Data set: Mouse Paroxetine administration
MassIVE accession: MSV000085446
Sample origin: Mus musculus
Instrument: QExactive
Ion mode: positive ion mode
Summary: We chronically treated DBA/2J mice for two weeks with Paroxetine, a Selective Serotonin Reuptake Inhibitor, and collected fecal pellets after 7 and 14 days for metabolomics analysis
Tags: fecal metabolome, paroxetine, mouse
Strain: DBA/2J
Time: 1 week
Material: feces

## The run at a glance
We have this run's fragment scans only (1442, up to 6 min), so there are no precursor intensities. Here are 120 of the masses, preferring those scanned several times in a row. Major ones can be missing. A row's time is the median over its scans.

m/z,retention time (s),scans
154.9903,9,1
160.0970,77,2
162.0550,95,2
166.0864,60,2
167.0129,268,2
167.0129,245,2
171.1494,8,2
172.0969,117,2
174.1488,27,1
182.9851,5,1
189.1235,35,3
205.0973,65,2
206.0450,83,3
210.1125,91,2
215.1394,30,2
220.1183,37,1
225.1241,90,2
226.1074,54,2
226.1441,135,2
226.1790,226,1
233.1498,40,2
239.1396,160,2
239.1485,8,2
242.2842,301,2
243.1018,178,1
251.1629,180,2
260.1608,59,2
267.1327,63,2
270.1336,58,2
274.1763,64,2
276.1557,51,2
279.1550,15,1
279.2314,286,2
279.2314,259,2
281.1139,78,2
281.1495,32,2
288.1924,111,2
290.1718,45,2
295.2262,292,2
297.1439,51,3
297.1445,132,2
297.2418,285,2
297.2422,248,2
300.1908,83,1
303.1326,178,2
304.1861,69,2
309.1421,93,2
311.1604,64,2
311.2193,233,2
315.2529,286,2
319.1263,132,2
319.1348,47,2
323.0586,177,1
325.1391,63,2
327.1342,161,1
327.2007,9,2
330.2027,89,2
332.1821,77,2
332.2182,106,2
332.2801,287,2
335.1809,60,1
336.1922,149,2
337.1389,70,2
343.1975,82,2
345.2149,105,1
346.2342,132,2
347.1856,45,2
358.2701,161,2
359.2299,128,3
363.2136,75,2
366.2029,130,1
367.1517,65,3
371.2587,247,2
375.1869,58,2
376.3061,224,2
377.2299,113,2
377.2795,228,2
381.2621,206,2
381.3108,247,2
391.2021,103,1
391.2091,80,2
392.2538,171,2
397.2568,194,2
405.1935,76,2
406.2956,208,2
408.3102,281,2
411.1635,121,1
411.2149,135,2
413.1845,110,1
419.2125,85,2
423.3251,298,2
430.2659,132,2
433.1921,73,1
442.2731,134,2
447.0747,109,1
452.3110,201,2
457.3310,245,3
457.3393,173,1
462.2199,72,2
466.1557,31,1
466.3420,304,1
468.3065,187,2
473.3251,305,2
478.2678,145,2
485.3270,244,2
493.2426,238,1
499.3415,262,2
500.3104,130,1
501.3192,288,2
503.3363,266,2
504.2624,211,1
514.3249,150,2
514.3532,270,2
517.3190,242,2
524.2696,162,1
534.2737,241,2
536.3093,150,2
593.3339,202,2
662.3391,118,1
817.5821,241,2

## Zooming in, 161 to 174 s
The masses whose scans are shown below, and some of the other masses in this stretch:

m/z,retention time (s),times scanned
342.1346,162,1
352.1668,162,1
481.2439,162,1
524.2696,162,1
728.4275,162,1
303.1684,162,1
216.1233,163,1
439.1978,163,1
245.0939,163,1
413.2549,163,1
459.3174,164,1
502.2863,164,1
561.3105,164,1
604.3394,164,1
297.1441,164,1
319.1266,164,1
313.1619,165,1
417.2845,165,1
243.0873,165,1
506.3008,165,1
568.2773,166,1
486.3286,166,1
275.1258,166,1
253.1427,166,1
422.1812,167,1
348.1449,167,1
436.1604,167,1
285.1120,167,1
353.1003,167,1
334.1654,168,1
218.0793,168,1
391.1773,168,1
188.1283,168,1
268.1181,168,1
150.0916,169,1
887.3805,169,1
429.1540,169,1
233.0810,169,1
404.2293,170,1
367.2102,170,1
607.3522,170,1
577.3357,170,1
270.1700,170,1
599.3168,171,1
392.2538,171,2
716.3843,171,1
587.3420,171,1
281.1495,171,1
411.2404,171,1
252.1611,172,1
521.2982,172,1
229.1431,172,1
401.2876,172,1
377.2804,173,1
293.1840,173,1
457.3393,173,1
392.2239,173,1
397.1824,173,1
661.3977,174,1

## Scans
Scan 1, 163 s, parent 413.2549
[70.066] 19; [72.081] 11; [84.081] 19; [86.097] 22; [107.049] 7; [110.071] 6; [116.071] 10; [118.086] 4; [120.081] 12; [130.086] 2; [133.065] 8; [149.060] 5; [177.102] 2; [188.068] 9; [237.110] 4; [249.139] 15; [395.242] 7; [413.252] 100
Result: Best ion formula, uncertain: C23H33N4O3+. This ion alone may not settle the call.
Peak assignments:
m/z 70.066 C4H8N+
m/z 72.081 C4H10N+
m/z 84.081 C5H10N+
m/z 86.097 C5H12N+
m/z 107.049 C7H7O+
m/z 110.071 C5H8N3+
m/z 116.071 C5H10NO2+
m/z 118.086 C5H12NO2+
m/z 120.081 C8H10N+
m/z 130.086 C6H12NO2+
m/z 133.065 C9H9O+
m/z 149.060 C9H9O2+
m/z 177.102 C10H13N2O+
m/z 237.110 C11H15N3O3+•
m/z 249.139 C17H17N2+
m/z 395.242 C23H31N4O2+ (H2O lost)
m/z 413.252 C23H33N4O3+ (precursor)

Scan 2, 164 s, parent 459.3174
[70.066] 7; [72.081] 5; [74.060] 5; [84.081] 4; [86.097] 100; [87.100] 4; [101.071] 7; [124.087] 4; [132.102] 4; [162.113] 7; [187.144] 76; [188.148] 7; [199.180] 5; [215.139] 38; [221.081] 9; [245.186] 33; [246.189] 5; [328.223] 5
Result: C22H43N4O6+; most likely C22H42N4O6 as [M+H]+. No structure assigned.
Peak assignments:
m/z 70.066 C4H8N+
m/z 72.081 C4H10N+
m/z 74.060 C3H8NO+
m/z 84.081 C5H10N+
m/z 86.097 C5H12N+
m/z 101.071 C4H9N2O+
m/z 162.113 C7H16NO3+
m/z 187.144 C9H19N2O2+
m/z 199.180 C11H23N2O+
m/z 215.139 C10H19N2O3+
m/z 245.186 C12H25N2O3+
m/z 328.223 C16H30N3O4+

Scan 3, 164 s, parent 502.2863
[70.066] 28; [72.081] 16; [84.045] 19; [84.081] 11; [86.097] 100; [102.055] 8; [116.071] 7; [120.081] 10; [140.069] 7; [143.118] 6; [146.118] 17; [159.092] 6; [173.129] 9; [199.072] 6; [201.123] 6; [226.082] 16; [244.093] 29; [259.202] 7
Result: By mass alone: 159.092 C10H11N2+, 146.118 C7H16NO2+, 120.081 C8H10N+, 116.071 C5H10NO2+, 102.055 C4H8NO2+, 86.097 C5H12N+, 84.081 C5H10N+, 84.045 C4H6NO+, 72.081 C4H10N+, 70.066 C4H8N+. Possible markers: 86.097 (leucine or isoleucine immonium), 84.045 (glutamate or glutamine fragment), 70.066 (proline immonium).

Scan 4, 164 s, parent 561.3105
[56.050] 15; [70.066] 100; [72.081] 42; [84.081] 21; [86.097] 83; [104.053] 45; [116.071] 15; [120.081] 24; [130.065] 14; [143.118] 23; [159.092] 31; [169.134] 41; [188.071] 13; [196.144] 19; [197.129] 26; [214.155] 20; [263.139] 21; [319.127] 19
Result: By mass alone: 159.092 C10H11N2+, 130.065 C9H8N+, 120.081 C8H10N+, 116.071 C5H10NO2+, 86.097 C5H12N+, 84.081 C5H10N+, 72.081 C4H10N+, 70.066 C4H8N+, 56.050 C3H6N+. Possible markers: 159.092 (tryptophan immonium), 120.081 (phenylalanine immonium), 86.097 (leucine or isoleucine immonium).

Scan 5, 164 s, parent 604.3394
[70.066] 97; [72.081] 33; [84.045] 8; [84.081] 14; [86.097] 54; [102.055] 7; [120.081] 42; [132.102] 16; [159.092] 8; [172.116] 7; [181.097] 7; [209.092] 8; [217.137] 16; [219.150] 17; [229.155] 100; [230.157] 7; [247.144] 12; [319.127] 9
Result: By mass alone: 159.092 C10H11N2+, 132.102 C6H14NO2+, 120.081 C8H10N+, 102.055 C4H8NO2+, 86.097 C5H12N+, 84.081 C5H10N+, 84.045 C4H6NO+, 72.081 C4H10N+, 70.066 C4H8N+. Possible markers: 120.081 (phenylalanine immonium), 86.097 (leucine or isoleucine immonium), 70.066 (proline immonium).

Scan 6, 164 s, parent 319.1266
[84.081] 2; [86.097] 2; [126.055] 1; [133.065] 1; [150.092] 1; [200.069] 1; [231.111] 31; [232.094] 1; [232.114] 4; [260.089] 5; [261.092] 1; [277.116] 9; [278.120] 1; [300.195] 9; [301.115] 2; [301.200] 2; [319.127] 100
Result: C14H20N2NaO5+; most likely C14H20N2O5 as [M+Na]+. No structure assigned.
Peak assignments:
m/z 84.081 C5H10N+
m/z 86.097 C5H12N+
m/z 231.111 C11H16N2NaO2+ (C3H4O3 lost)
m/z 232.094 C11H15NNaO3+ (C3H5NO2 lost)
m/z 260.089 C12H15NNaO4+ (C2H5NO lost)
m/z 277.116 C12H18N2NaO4+ (C2H2O lost)
m/z 301.115 C14H18N2NaO4+ (H2O lost)
m/z 319.127 C14H20N2NaO5+ (precursor)

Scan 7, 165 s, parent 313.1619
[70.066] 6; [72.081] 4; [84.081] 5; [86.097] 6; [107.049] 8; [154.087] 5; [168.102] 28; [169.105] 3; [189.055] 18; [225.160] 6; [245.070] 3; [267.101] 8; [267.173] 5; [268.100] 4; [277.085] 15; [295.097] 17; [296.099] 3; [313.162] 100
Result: By mass alone: 107.049 C7H7O+, 86.097 C5H12N+, 84.081 C5H10N+, 72.081 C4H10N+, 70.066 C4H8N+. Possible markers: 86.097 (leucine or isoleucine immonium), 84.081 (lysine or pipecolate immonium), 70.066 (proline immonium).

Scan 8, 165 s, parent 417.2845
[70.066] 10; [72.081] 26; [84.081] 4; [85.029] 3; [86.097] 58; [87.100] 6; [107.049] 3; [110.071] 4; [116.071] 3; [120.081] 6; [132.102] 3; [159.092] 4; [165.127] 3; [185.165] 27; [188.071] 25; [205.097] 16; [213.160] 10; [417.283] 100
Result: By mass alone: 159.092 C10H11N2+, 120.081 C8H10N+, 116.071 C5H10NO2+, 86.097 C5H12N+, 84.081 C5H10N+, 72.081 C4H10N+, 70.066 C4H8N+. Possible markers: 86.097 (leucine or isoleucine immonium), 70.066 (proline immonium).

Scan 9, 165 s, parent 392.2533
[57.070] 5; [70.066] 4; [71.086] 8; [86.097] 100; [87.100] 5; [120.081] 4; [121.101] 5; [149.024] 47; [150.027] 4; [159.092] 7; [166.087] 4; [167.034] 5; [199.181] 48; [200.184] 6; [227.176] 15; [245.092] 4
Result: [M+H]+ of C21H33N3O4; a weak lead is Leu-Leu-Phe, CC(C)CC(N)C(=O)NC(CC(C)C)C(=O)NC(Cc1ccccc1)C(=O)O or something close to it. Likely class: Polypeptides.
Peak assignments:
m/z 57.070 C4H9+
m/z 71.086 C5H11+
m/z 86.097 C5H12N+
m/z 121.101 C9H13+
m/z 149.024 C8H5O3+
m/z 159.092 C10H11N2+
m/z 167.034 C8H7O4+
m/z 199.181 C11H23N2O+
m/z 227.176 C12H23N2O2+
Candidates for C21H33N3O4 [M+H]+, with the chance of each:
Leu-Leu-Phe, CC(C)CC(N)C(=O)NC(CC(C)C)C(=O)NC(Cc1ccccc1)C(=O)O (10%)
Leu-Ile-Phe, CCC(C)C(NC(=O)C(N)CC(C)C)C(=O)NC(Cc1ccccc1)C(=O)O (4%)
not listed (86%)

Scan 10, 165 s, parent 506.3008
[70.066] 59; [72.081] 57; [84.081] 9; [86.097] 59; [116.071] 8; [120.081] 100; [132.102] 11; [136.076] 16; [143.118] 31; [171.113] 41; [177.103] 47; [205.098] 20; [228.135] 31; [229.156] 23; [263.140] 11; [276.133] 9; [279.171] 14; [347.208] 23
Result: Formula candidates: C30H40N3O4+, score 0.14. By mass alone: 143.118 C7H15N2O+, 120.081 C8H10N+, 116.071 C5H10NO2+, 86.097 C5H12N+, 84.081 C5H10N+, 72.081 C4H10N+, 70.066 C4H8N+. Possible markers: 120.081 (phenylalanine immonium), 86.097 (leucine or isoleucine immonium), 70.066 (proline immonium).

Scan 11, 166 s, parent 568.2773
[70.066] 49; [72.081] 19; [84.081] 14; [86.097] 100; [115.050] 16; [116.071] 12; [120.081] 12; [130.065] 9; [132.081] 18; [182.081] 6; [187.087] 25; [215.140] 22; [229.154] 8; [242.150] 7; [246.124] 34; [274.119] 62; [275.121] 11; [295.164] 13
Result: Best ion formula, uncertain: C29H38N5O7+.
Peak assignments:
m/z 70.066 C4H8N+
m/z 72.081 C4H10N+
m/z 84.081 C5H10N+
m/z 86.097 C5H12N+
m/z 115.050 C4H7N2O2+
m/z 116.071 C5H10NO2+
m/z 120.081 C8H10N+
m/z 130.065 C9H8N+
m/z 132.081 C9H10N+
m/z 182.081 C9H12NO3+
m/z 187.087 C11H11N2O+
m/z 215.140 C10H19N2O3+
m/z 229.154 C11H21N2O3+
m/z 242.150 C11H20N3O3+
m/z 246.124 C13H16N3O2+
m/z 274.119 C14H16N3O3+

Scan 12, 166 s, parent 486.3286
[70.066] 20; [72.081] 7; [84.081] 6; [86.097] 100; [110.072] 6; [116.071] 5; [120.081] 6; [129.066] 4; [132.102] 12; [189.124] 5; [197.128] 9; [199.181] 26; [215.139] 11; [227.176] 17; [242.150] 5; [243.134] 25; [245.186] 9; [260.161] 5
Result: The ion is C23H44N5O6+.
Peak assignments:
m/z 70.066 C4H8N+
m/z 72.081 C4H10N+
m/z 84.081 C5H10N+
m/z 86.097 C5H12N+
m/z 110.072 C5H8N3+
m/z 116.071 C5H10NO2+
m/z 120.081 C8H10N+
m/z 129.066 C5H9N2O2+
m/z 132.102 C6H14NO2+
m/z 189.124 C8H17N2O3+
m/z 197.128 C10H17N2O2+
m/z 199.181 C11H23N2O+
m/z 215.139 C10H19N2O3+
m/z 227.176 C12H23N2O2+
m/z 242.150 C11H20N3O3+
m/z 243.134 C11H19N2O4+
m/z 245.186 C12H25N2O3+
m/z 260.161 C11H22N3O4+

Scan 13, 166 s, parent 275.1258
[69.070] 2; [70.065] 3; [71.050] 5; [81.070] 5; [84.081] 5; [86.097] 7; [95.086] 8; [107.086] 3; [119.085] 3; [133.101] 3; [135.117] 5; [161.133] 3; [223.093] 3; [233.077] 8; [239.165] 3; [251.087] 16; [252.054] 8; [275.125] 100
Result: By mass alone: 161.133 C12H17+, 135.117 C10H15+, 133.101 C10H13+, 119.085 C9H11+, 107.086 C8H11+, 95.086 C7H11+, 86.097 C5H12N+, 84.081 C5H10N+, 81.070 C6H9+, 71.050 C4H7O+, 70.065 C4H8N+, 69.070 C5H9+. Possible markers: 86.097 (leucine or isoleucine immonium), 84.081 (lysine or pipecolate immonium), 70.065 (proline immonium).

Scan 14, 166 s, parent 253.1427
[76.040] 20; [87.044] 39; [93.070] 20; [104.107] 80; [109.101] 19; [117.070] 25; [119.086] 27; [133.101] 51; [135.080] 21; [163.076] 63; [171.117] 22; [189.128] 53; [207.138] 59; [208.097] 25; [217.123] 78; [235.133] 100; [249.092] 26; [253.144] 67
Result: Precursor loses H2O to 235.133, CH2O2 to 207.138, CH2O2 + H2O to 189.128. By mass alone: 133.101 C10H13+, 119.086 C9H11+, 117.070 C9H9+, 109.101 C8H13+, 104.107 C5H14NO+, 93.070 C7H9+, 87.044 C4H7O2+, 76.040 C2H6NO2+. Possible markers: 104.107 (choline).

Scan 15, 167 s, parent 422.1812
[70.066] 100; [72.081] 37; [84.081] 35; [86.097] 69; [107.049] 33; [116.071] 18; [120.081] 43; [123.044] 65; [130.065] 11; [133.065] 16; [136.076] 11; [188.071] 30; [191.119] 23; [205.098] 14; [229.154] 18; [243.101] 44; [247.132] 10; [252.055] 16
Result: By mass alone: 130.065 C9H8N+, 120.081 C8H10N+, 116.071 C5H10NO2+, 86.097 C5H12N+, 84.081 C5H10N+, 72.081 C4H10N+, 70.066 C4H8N+. Possible markers: 120.081 (phenylalanine immonium), 86.097 (leucine or isoleucine immonium), 84.081 (lysine or pipecolate immonium).

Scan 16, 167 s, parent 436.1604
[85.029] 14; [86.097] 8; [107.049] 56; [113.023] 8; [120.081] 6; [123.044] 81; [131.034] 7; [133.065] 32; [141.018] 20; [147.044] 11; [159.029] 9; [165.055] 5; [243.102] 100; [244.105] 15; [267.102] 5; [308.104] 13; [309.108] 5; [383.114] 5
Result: C21H26NO9+; most likely C21H22O9 as [M+NH4]+. No structure assigned.
Peak assignments:
m/z 85.029 C4H5O2+
m/z 107.049 C7H7O+
m/z 113.023 C5H5O3+
m/z 123.044 C7H7O2+
m/z 131.034 C5H7O4+
m/z 133.065 C9H9O+
m/z 141.018 C6H5O4+
m/z 147.044 C9H7O2+
m/z 159.029 C6H7O5+
m/z 165.055 C9H9O3+
m/z 243.102 C15H15O3+
m/z 267.102 C17H15O3+
m/z 308.104 C19H16O4+•
m/z 383.114 C21H19O7+ (2 H2O + NH3 lost)
Candidates for C21H22O9 [M+NH4]+, with the chance of each:
Equol 7-O-glucuronide, O=C(O)C1OC(Oc2ccc3c(c2)OCC(c2ccc(O)cc2)C3)C(O)C(O)C1O (17%)
not listed (83%)

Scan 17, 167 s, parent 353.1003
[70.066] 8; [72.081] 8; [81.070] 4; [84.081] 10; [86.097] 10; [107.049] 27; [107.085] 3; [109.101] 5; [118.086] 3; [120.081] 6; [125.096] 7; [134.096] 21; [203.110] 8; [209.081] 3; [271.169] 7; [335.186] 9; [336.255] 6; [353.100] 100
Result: Formula candidates: C12H21N2O8S+, score 0.10. By mass alone: 134.096 C9H12N+, 120.081 C8H10N+, 118.086 C5H12NO2+, 109.101 C8H13+, 107.085 C8H11+, 86.097 C5H12N+, 84.081 C5H10N+, 81.070 C6H9+, 72.081 C4H10N+, 70.066 C4H8N+. Possible markers: 120.081 (phenylalanine immonium), 86.097 (leucine or isoleucine immonium), 84.081 (lysine or pipecolate immonium).

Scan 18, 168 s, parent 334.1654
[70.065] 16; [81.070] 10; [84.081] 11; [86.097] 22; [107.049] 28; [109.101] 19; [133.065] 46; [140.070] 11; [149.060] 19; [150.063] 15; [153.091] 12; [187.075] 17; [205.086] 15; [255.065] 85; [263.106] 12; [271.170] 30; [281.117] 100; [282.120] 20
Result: Best ion formula, uncertain: C18H24NO5+. This scan alone may not settle the call.
Peak assignments:
m/z 81.070 C6H9+
m/z 107.049 C7H7O+
m/z 109.101 C8H13+
m/z 133.065 C9H9O+
m/z 149.060 C9H9O2+
m/z 153.091 C9H13O2+
m/z 187.075 C12H11O2+
m/z 205.086 C12H13O3+
m/z 263.106 C18H15O2+
m/z 281.117 C18H17O3+ (2 H2O + NH3 lost)

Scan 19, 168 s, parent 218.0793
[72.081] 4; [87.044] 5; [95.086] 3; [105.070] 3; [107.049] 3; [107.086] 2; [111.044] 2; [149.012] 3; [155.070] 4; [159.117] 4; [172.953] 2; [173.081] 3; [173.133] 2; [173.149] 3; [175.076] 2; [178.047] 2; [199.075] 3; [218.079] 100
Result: Best ion formula, uncertain: C10H13NNaO3+. This ion alone may not settle the call.
Peak assignments:
m/z 72.081 C4H10N+
m/z 87.044 C4H7O2+
m/z 95.086 C7H11+
m/z 105.070 C8H9+
m/z 107.049 C7H7O+
m/z 107.086 C8H11+
m/z 111.044 C6H7O2+
m/z 155.070 C8H11O3+ (C2H2NNa lost)
m/z 173.081 C9H12NNaO+•
m/z 178.047 C7H9NNaO3+ (C3H4 lost)
m/z 218.079 C10H13NNaO3+ (precursor)

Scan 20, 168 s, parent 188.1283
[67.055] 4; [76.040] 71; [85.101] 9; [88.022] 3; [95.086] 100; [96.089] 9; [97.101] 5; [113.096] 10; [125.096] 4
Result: C9H18NO3+; most likely C9H17NO3 as [M+H]+. No structure assigned. Likely class: Carboxylic acids and derivatives.
Peak assignments:
m/z 76.040 C2H6NO2+
m/z 85.101 C6H13+
m/z 95.086 C7H11+ (C2H7NO3 lost)
m/z 97.101 C7H13+ (C2H5NO3 lost)
m/z 113.096 C7H13O+ (C2H5NO2 lost)
m/z 125.096 C8H13O+ (CH5NO2 lost)
Candidates for C9H17NO3 [M+H]+, with the chance of each:
N-Heptanoylglycine, CCCCCCC(=O)NCC(=O)O (47%)
4-methylhexanoylglycine, CCC(C)CCC(=O)NCC(=O)O (14%)
CC(C)CCCC(=O)NCC(=O)O (in silico) (4%)
not listed (35%)

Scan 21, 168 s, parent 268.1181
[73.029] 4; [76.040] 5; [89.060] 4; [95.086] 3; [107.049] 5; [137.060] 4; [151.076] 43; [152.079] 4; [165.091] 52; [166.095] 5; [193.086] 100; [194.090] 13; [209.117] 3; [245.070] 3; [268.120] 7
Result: The ion is C13H18NO5+. Likely class: Carboxylic acids and derivatives.
Peak assignments:
m/z 73.029 C3H5O2+
m/z 76.040 C2H6NO2+
m/z 107.049 C7H7O+
m/z 137.060 C8H9O2+
m/z 151.076 C9H11O2+
m/z 165.091 C10H13O2+
m/z 193.086 C11H13O3+ (C2H5NO2 lost)
m/z 268.120 C13H18NO5+ (precursor)

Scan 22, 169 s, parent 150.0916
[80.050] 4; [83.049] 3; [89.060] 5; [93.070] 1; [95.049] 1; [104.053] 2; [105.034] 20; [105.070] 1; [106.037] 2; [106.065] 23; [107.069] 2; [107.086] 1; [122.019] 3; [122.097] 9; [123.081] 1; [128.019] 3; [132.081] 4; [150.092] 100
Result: The ion is C9H12NO+.
Peak assignments:
m/z 80.050 C5H6N+ (C4H6O lost)
m/z 83.049 C5H7O+ (C4H5N lost)
m/z 93.070 C7H9+ (C2H3NO lost)
m/z 95.049 C6H7O+ (C3H5N lost)
m/z 105.034 C7H5O+ (C2H7N lost)
m/z 105.070 C8H9+ (CH3NO lost)
m/z 106.065 C7H8N+ (C2H4O lost)
m/z 107.086 C8H11+ (HNCO lost)
m/z 122.097 C8H12N+ (CO lost)
m/z 123.081 C8H11O+ (HCN lost)
m/z 132.081 C9H10N+ (H2O lost)
m/z 150.092 C9H12NO+ (precursor)

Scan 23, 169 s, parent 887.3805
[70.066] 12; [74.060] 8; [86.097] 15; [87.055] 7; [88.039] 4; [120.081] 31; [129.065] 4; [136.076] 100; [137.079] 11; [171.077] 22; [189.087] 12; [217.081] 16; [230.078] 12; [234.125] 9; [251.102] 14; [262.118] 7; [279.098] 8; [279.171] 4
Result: By mass alone: 171.077 C7H11N2O3+, 120.081 C8H10N+, 87.055 C3H7N2O+, 86.097 C5H12N+, 74.060 C3H8NO+, 70.066 C4H8N+. Possible markers: 120.081 (phenylalanine immonium).

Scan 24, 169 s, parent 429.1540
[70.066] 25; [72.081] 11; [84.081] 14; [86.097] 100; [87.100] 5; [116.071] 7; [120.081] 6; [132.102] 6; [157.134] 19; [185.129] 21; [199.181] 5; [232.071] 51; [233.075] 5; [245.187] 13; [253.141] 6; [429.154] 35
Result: By mass alone: 132.102 C6H14NO2+, 120.081 C8H10N+, 116.071 C5H10NO2+, 86.097 C5H12N+, 84.081 C5H10N+, 72.081 C4H10N+, 70.066 C4H8N+. Possible markers: 86.097 (leucine or isoleucine immonium), 70.066 (proline immonium).

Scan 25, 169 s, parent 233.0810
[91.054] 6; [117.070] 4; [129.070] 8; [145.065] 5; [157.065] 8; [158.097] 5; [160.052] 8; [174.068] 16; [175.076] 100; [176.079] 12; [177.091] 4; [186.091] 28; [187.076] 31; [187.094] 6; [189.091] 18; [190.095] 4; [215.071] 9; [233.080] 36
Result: C13H13O4+; most likely C13H12O4 as [M+H]+. No structure assigned.
Peak assignments:
m/z 91.054 C7H7+
m/z 129.070 C10H9+
m/z 145.065 C10H9O+ (C3H4O3 lost)
m/z 157.065 C11H9O+ (C2H4O3 lost)
m/z 174.068 C11H10O2+•
m/z 175.076 C11H11O2+ (C2H2O2 lost)
m/z 177.091 C11H13O2+ (C2O2 lost)
m/z 187.076 C12H11O2+ (CH2O2 lost)
m/z 189.091 C12H13O2+ (CO2 lost)
m/z 215.071 C13H11O3+ (H2O lost)
m/z 233.080 C13H13O4+ (precursor)

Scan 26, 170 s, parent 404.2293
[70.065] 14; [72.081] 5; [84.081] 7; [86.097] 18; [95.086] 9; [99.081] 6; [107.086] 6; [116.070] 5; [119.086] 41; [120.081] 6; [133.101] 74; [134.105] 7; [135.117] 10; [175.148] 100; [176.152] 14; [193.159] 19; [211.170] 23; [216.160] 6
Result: C19H34NO8+; most likely C19H30O8 as [M+NH4]+. No structure assigned.
Peak assignments:
m/z 95.086 C7H11+
m/z 99.081 C6H11O+
m/z 107.086 C8H11+
m/z 119.086 C9H11+
m/z 133.101 C10H13+
m/z 135.117 C10H15+
m/z 175.148 C13H19+
m/z 193.159 C13H21O+
m/z 211.170 C13H23O2+
m/z 216.160 C11H22NO3+

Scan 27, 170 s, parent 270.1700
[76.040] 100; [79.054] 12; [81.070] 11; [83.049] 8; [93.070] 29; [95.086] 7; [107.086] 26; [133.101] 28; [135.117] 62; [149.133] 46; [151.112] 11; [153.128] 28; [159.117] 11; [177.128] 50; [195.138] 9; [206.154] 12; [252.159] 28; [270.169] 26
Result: C14H24NO4+; most likely C14H23NO4 as [M+H]+. No structure assigned. Likely class: Carboxylic acids and derivatives.
Peak assignments:
m/z 76.040 C2H6NO2+
m/z 79.054 C6H7+
m/z 81.070 C6H9+
m/z 83.049 C5H7O+
m/z 93.070 C7H9+
m/z 95.086 C7H11+
m/z 107.086 C8H11+
m/z 133.101 C10H13+
m/z 135.117 C10H15+
m/z 149.133 C11H17+
m/z 151.112 C10H15O+
m/z 153.128 C10H17O+
m/z 159.117 C12H15+
m/z 177.128 C12H17O+ (C2H7NO3 lost)
m/z 195.138 C12H19O2+ (C2H5NO2 lost)
m/z 206.154 C13H20NO+ (CH2O2 + H2O lost)
m/z 252.159 C14H22NO3+ (H2O lost)
m/z 270.169 C14H24NO4+ (precursor)
Candidates for C14H23NO4 [M+H]+, with the chance of each:
CCCCCC1C(=O)CCC1CC(=O)NCC(=O)O (in silico) (12%)
not listed (88%)

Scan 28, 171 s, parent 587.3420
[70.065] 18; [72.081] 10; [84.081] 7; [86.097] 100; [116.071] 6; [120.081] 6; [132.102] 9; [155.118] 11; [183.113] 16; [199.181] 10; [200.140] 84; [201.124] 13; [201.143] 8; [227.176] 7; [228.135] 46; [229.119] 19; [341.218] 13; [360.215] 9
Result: C26H47N6O9+; most likely C26H46N6O9 as [M+H]+. No structure assigned. Likely class: Carboxylic acids and derivatives.
Peak assignments:
m/z 70.065 C4H8N+
m/z 72.081 C4H10N+
m/z 84.081 C5H10N+
m/z 86.097 C5H12N+
m/z 116.071 C5H10NO2+
m/z 120.081 C8H10N+
m/z 132.102 C6H14NO2+
m/z 155.118 C8H15N2O+
m/z 183.113 C9H15N2O2+
m/z 199.181 C11H23N2O+
m/z 200.140 C9H18N3O2+
m/z 201.124 C9H17N2O3+
m/z 227.176 C12H23N2O2+
m/z 228.135 C10H18N3O3+

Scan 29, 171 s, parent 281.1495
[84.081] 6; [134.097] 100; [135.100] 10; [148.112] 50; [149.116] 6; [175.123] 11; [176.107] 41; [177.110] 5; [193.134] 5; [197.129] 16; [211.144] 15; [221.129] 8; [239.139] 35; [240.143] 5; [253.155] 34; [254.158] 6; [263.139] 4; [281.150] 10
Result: C14H21N2O4+; most likely C14H20N2O4 as [M+H]+. No structure assigned. Likely class: Carboxylic acids and derivatives.
Peak assignments:
m/z 84.081 C5H10N+
m/z 134.097 C9H12N+
m/z 148.112 C10H14N+
m/z 175.123 C11H15N2+
m/z 176.107 C11H14NO+
m/z 193.134 C11H17N2O+ (C3H4O3 lost)
m/z 197.129 C10H17N2O2+ (C4H4O2 lost)
m/z 211.144 C11H19N2O2+ (C3H2O2 lost)
m/z 221.129 C12H17N2O2+ (C2H4O2 lost)
m/z 239.139 C12H19N2O3+ (C2H2O lost)
m/z 253.155 C13H21N2O3+ (CO lost)
m/z 281.150 C14H21N2O4+ (precursor)
Candidates for C14H20N2O4 [M+H]+, with the chance of each:
CC(=O)NC(CCCCn1c(C)ccc1C=O)C(=O)O (in silico) (14%)
CC(=O)NC1C=CC(CCC(NC(C)=O)C(=O)O)C=C1 (9%)
CC(=O)NC(CCCCn1cccc1C(C)=O)C(=O)O (in silico) (4%)
not listed (73%)

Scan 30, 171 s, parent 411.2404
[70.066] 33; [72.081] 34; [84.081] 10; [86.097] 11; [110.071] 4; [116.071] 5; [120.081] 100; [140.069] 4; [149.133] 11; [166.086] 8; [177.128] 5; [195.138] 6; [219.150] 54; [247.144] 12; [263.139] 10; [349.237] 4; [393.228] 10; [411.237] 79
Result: Formula candidates: C23H31N4O3+, score 0.25. By mass alone: 149.133 C11H17+, 120.081 C8H10N+, 86.097 C5H12N+, 84.081 C5H10N+, 72.081 C4H10N+, 70.066 C4H8N+. Possible markers: 120.081 (phenylalanine immonium), 70.066 (proline immonium).

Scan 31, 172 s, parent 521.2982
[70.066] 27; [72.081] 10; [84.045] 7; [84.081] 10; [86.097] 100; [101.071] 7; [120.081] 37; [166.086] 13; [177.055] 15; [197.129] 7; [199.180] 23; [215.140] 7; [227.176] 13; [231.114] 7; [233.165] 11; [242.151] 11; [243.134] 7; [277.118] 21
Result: The ion is C26H41N4O7+.
Peak assignments:
m/z 70.066 C4H8N+
m/z 72.081 C4H10N+
m/z 84.045 C4H6NO+
m/z 84.081 C5H10N+
m/z 86.097 C5H12N+
m/z 101.071 C4H9N2O+
m/z 120.081 C8H10N+
m/z 166.086 C9H12NO2+
m/z 177.055 C10H9O3+
m/z 197.129 C10H17N2O2+
m/z 199.180 C11H23N2O+
m/z 215.140 C10H19N2O3+
m/z 227.176 C12H23N2O2+
m/z 231.114 C13H15N2O2+
m/z 233.165 C14H21N2O+
m/z 242.151 C11H20N3O3+
m/z 243.134 C11H19N2O4+
m/z 277.118 C14H17N2O4+

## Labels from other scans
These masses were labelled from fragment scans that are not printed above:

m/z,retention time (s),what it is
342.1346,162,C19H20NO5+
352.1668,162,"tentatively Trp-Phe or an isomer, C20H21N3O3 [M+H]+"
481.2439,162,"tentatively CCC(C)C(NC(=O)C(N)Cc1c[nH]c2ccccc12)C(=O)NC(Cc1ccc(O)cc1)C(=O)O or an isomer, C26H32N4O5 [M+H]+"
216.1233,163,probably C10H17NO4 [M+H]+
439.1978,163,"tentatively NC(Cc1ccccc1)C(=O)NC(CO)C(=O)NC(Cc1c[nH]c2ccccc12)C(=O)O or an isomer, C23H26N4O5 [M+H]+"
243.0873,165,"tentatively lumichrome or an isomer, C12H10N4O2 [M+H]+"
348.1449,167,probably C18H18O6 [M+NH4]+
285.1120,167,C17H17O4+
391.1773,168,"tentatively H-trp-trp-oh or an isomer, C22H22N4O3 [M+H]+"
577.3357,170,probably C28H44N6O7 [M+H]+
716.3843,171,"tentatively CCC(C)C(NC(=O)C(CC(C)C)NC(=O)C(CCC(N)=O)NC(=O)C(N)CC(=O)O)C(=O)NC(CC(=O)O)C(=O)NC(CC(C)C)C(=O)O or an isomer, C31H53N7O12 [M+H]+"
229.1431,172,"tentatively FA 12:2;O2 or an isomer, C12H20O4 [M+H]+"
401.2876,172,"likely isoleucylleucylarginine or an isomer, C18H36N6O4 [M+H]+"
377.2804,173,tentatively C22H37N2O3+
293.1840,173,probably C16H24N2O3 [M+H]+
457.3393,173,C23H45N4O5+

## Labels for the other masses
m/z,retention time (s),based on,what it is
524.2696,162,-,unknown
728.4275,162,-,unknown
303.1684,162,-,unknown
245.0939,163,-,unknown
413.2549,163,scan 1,tentatively C23H33N4O3+
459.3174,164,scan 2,probably C22H42N4O6 [M+H]+
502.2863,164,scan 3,unknown
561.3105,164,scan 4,unknown
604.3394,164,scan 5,unknown
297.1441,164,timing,probably [M+H]+ of the molecule that gives 319.1266 (C14H20N2O5)
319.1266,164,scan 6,probably C14H20N2O5 [M+Na]+
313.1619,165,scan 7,unknown
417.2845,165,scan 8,unknown
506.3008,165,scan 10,unknown
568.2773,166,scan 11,tentatively C29H38N5O7+
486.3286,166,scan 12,C23H44N5O6+
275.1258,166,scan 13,unknown
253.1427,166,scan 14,unknown
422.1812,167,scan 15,unknown
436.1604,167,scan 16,probably C21H22O9 [M+NH4]+
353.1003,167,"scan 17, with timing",probably [M+Na]+ of the molecule that gives 348.1449 (C18H18O6)
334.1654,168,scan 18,tentatively C18H24NO5+
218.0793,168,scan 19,tentatively C10H13NNaO3+
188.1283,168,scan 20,probably C9H17NO3 [M+H]+
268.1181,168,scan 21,C13H18NO5+
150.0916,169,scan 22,C9H12NO+
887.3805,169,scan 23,unknown
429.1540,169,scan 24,unknown
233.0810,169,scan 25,probably C13H12O4 [M+H]+
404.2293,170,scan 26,probably C19H30O8 [M+NH4]+
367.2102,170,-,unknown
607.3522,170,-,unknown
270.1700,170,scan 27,probably C14H23NO4 [M+H]+
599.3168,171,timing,probably [M+Na]+ of the molecule that gives 577.3357 (C28H44N6O7)
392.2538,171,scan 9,"tentatively Leu-Leu-Phe or an isomer, C21H33N3O4 [M+H]+"
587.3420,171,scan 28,probably C26H46N6O9 [M+H]+
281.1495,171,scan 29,probably C14H20N2O4 [M+H]+
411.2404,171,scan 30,unknown
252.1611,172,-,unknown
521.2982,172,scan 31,C26H41N4O7+
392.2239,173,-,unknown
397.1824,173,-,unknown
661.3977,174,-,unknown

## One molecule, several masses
- At 164 s, 2 masses probably come from one molecule, C14H20N2O5: 319.1266 [M+Na]+ and 297.1441 [M+H]+.
- At 167 s, 2 masses probably come from one molecule, C18H18O6: 348.1449 [M+NH4]+ and 353.1003 [M+Na]+.
- At 170 s, 2 masses probably come from one molecule, C28H44N6O7: 577.3357 [M+H]+ and 599.3168 [M+Na]+.